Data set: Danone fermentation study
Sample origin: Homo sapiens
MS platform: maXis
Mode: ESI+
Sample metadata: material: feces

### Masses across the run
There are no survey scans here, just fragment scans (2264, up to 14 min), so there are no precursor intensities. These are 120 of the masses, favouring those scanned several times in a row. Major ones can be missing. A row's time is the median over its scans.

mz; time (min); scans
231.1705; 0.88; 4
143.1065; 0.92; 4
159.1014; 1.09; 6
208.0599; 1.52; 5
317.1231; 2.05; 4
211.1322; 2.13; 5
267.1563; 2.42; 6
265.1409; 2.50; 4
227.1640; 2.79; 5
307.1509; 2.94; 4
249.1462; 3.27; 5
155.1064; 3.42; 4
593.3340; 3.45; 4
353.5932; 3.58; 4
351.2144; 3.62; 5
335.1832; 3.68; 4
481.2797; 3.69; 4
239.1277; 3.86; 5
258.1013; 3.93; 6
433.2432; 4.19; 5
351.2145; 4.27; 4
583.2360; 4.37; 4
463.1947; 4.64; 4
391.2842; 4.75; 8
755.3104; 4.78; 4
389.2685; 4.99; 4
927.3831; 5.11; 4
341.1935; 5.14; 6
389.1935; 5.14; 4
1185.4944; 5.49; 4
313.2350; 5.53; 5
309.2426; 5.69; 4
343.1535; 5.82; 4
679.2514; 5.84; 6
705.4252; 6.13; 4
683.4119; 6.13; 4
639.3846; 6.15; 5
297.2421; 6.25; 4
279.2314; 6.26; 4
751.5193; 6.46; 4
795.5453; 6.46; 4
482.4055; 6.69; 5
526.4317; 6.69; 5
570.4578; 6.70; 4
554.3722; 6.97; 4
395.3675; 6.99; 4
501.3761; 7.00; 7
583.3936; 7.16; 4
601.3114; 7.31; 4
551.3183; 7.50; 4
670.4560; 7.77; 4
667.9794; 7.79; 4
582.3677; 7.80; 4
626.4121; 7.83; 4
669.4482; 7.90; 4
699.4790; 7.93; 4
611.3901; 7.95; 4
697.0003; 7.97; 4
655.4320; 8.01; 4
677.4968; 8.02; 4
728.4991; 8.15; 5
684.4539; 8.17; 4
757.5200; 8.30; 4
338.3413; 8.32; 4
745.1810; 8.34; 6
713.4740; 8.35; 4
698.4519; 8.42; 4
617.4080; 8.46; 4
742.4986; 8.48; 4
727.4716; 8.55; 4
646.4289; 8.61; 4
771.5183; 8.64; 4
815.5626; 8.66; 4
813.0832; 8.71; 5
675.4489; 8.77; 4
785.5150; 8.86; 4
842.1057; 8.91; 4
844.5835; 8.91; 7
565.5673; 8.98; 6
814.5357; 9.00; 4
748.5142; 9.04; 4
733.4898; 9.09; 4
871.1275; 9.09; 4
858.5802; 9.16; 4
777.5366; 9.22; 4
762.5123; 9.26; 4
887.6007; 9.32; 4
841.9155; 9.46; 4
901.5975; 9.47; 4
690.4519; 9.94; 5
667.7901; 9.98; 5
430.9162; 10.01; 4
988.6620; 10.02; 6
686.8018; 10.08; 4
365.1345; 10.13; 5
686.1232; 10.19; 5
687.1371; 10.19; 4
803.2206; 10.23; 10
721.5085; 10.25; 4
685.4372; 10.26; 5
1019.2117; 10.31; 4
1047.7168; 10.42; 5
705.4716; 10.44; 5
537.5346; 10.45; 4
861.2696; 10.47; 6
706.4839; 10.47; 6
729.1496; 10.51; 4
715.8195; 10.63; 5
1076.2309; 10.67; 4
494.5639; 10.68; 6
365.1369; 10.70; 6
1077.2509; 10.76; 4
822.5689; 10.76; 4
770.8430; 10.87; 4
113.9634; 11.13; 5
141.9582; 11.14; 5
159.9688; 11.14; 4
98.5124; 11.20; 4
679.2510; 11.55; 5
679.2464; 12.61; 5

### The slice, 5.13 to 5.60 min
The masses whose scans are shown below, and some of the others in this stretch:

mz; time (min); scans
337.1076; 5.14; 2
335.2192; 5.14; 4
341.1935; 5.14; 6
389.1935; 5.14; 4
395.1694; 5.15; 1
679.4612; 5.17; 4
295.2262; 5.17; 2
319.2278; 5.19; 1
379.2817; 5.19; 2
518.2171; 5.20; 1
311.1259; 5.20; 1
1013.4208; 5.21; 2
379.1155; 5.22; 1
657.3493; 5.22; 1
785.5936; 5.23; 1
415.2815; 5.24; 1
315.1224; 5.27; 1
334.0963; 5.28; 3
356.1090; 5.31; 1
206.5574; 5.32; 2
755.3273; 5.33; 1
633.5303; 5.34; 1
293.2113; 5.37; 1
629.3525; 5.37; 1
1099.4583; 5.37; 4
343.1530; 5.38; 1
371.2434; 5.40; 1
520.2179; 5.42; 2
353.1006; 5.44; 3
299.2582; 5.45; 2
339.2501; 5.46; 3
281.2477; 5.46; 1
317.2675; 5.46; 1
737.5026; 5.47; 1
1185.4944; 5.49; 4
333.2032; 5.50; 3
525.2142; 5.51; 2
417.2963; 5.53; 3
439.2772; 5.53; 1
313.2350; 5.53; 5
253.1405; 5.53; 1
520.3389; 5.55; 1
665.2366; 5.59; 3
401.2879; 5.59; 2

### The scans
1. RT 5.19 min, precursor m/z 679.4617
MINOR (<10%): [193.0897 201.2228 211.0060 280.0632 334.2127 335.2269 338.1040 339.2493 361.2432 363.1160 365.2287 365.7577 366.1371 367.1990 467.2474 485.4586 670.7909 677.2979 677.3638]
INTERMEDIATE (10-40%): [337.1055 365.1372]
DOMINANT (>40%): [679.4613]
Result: Ion formula probably C33H68NaO12+. This ion alone may not settle the call.

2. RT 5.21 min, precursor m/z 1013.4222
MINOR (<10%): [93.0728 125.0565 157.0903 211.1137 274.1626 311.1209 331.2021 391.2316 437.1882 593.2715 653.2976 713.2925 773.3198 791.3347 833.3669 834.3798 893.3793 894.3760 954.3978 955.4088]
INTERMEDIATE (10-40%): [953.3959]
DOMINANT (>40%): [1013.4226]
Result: Ion formula probably C46H70NaO23+. A better scan would help confirm this. Confidence 0.78.

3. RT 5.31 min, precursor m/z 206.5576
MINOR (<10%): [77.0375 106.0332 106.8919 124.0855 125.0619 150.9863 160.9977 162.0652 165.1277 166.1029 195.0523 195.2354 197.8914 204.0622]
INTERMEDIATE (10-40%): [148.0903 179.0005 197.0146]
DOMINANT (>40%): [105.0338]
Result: Unknown.

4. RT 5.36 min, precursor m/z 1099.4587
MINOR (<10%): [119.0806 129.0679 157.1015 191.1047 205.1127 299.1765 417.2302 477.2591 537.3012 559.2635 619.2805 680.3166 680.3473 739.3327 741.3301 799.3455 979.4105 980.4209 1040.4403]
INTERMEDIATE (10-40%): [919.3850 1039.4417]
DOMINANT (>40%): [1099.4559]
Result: Low-mass fragments fit 157.1015 C12H13+, 119.0806 C4H11N2O2+.

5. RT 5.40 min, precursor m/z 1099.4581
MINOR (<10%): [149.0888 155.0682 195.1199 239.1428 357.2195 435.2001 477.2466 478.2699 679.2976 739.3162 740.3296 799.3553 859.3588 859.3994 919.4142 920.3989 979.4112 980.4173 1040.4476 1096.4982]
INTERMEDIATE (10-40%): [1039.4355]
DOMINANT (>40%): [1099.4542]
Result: Mass differences fit C2H4O2 to 1039.4355.

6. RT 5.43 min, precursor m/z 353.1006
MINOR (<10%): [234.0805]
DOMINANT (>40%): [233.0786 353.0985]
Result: Ion C18H18NaO6+, likely [M+Na]+ of C18H18O6; structure open. A better scan would help confirm this. Confidence 0.71.
Chance of each structure for C18H18O6 [M+Na]+: 0.14 O=C(OCCOCCOC(=O)c1ccccc1O)c1ccccc1 (in silico); 0.86 none of these

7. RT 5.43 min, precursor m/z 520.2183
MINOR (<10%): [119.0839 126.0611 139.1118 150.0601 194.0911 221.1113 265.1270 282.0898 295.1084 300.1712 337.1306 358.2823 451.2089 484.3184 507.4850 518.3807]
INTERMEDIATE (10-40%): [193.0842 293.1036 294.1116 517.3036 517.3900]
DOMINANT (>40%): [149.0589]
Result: Ion formula probably C26H34NO10+. A better scan would help confirm this. Confidence 0.79.

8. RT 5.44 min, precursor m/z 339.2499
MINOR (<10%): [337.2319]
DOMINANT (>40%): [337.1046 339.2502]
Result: Ion formula probably C18H36NaO4+. Much of the strong signal is not assigned to this ion.

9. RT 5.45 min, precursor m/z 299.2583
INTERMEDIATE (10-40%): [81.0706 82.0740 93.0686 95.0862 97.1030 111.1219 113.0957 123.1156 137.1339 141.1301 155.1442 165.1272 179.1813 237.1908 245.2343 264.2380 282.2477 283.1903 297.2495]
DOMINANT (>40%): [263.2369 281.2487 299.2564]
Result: The ion is C18H35O3+.

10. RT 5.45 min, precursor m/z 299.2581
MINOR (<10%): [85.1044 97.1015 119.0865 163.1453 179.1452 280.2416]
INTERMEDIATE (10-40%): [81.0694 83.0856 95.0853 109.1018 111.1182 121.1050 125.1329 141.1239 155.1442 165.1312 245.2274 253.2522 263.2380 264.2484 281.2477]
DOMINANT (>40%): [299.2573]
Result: The ion is C18H35O3+. A better scan would help confirm this.

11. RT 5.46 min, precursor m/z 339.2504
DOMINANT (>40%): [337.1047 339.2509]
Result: Ion formula probably C18H36NaO4+. Much of the strong signal is not assigned to this ion.

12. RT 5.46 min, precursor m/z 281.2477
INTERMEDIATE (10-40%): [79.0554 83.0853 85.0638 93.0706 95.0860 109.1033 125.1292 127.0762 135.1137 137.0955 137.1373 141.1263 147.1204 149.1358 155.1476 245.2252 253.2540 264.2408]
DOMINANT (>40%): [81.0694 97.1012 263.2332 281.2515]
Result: The ion is C18H33O2+. A better scan would help confirm this.

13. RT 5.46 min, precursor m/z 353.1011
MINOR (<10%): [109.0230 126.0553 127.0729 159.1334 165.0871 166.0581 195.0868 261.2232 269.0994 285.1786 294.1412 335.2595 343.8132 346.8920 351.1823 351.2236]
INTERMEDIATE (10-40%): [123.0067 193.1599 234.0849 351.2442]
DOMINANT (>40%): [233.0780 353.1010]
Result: Ion formula probably C18H18NaO6+. A better scan would help confirm this. Confidence 0.80.

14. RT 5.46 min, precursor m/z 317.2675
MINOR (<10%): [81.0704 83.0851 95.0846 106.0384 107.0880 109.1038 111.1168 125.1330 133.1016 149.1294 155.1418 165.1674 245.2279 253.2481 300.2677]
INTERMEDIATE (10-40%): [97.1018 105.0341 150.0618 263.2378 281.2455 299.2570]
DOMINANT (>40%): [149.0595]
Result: Ion C18H37O4+, likely [M+H]+ of C18H36O4; structure open.

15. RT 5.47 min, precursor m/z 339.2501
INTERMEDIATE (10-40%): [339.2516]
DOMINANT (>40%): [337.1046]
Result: Elutes with scan 14, and together they fit one molecule, C18H36O4, as [M+H]+ there and [M+Na]+ here. So this ion is probably C18H36NaO4+.

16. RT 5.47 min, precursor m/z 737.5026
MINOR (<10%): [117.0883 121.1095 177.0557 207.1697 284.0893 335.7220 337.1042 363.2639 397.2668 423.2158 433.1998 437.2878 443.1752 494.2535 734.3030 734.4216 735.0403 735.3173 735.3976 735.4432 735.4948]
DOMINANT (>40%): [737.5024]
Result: The ion is C36H74NaO13+. This ion alone may not settle the call.

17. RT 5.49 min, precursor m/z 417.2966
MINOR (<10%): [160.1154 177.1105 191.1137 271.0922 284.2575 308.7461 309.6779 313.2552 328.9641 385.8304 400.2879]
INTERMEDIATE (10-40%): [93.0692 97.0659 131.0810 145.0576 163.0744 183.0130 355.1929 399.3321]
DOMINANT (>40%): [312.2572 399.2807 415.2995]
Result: Ion formula probably C21H41N2O6+. A better scan would help confirm this.

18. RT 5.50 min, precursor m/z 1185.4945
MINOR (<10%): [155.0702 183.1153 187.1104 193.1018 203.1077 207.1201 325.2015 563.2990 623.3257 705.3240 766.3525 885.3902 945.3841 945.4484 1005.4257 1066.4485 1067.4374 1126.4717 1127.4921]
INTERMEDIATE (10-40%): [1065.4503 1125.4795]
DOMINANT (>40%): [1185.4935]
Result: Mass differences fit C6H12O6 to 1005.4257. Low-mass fragments fit 155.0702 C8H11O3+.

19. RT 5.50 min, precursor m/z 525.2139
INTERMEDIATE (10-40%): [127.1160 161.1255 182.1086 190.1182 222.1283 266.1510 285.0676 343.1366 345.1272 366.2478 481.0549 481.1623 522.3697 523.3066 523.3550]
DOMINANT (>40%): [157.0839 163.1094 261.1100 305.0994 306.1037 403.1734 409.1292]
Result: Unknown.

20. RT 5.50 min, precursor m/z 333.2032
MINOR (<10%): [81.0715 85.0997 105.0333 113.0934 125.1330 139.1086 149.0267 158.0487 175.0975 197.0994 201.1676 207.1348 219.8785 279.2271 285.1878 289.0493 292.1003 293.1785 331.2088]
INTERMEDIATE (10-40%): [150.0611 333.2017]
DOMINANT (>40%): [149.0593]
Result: Ion formula probably C18H30NaO4+. Confidence 0.53.

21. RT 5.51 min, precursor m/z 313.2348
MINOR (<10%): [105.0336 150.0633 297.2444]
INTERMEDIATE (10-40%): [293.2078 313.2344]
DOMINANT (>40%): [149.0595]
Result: Ion formula probably C16H34NaO4+. This ion alone may not settle the call.

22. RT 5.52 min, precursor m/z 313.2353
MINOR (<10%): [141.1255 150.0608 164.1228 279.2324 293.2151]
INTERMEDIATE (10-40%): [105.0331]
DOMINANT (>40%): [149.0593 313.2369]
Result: Ion formula probably C18H33O4+. A better scan would help confirm this. Confidence 0.83.

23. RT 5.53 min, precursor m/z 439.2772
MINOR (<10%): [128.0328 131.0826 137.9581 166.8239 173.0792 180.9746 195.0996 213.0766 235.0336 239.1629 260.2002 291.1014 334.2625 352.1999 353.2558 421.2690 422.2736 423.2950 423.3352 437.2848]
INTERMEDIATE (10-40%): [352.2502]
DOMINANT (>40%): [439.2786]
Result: The ion is C21H40N2NaO6+. This ion alone may not settle the call.

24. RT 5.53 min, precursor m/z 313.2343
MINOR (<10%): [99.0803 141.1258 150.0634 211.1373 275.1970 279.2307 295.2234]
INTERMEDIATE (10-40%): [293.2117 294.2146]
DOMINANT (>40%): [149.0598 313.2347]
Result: The ion is C16H34NaO4+. This ion alone may not settle the call.

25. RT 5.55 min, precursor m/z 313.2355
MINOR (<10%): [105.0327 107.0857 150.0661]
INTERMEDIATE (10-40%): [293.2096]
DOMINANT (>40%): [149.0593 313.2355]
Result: Ion formula probably C18H33O4+. A better scan would help confirm this. Confidence 0.78.

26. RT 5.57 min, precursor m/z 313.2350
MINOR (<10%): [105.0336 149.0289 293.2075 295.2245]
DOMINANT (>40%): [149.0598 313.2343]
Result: Ion formula probably C16H34NaO4+. This ion alone may not settle the call.

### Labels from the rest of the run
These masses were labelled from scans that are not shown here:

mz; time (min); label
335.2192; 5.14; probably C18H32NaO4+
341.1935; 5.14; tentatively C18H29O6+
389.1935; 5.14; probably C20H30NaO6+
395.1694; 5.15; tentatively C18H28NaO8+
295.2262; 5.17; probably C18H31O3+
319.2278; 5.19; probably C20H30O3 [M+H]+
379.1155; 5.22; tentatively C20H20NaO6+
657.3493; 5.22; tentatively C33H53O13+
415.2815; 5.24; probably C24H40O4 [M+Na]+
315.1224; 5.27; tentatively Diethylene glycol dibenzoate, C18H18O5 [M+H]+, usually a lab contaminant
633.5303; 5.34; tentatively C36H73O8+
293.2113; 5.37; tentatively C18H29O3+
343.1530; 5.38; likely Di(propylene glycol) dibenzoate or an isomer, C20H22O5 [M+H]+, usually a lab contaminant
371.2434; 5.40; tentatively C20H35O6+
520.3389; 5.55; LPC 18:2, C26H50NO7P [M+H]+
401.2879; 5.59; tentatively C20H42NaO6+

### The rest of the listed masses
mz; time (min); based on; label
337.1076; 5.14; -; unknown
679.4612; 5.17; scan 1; tentatively C33H68NaO12+
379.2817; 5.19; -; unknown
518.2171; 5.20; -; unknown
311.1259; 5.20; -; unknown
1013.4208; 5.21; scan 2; tentatively C46H70NaO23+
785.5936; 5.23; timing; probably [2M+H]+ of the molecule that gives 415.2815 (C24H40O4)
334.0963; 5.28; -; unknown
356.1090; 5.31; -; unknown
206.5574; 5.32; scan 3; unknown
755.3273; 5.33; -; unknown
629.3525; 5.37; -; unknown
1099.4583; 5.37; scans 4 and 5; unknown
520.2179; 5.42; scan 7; tentatively C26H34NO10+
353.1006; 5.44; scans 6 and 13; probably C18H18O6 [M+Na]+
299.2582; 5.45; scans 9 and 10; probably C18H35O3+
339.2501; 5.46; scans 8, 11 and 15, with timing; probably [M+Na]+ of the molecule that gives 317.2675 (C18H36O4)
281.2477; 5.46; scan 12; probably C18H33O2+
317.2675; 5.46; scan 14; probably C18H36O4 [M+H]+
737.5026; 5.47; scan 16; probably C36H74NaO13+
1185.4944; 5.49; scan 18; unknown
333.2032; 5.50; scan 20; tentatively C18H30NaO4+
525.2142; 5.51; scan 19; unknown
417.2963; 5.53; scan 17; tentatively C21H41N2O6+
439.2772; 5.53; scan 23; probably C21H40N2NaO6+
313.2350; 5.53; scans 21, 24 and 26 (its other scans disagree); tentatively C16H34NaO4+
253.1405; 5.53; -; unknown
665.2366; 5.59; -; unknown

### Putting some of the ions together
- At 5.24 min, 2 masses probably come from one molecule, C24H40O4: 415.2815 [M+Na]+ and 785.5936 [2M+H]+.
- At 5.46 min, 2 masses probably come from one molecule, C18H36O4: 317.2675 [M+H]+ and 339.2501 [M+Na]+.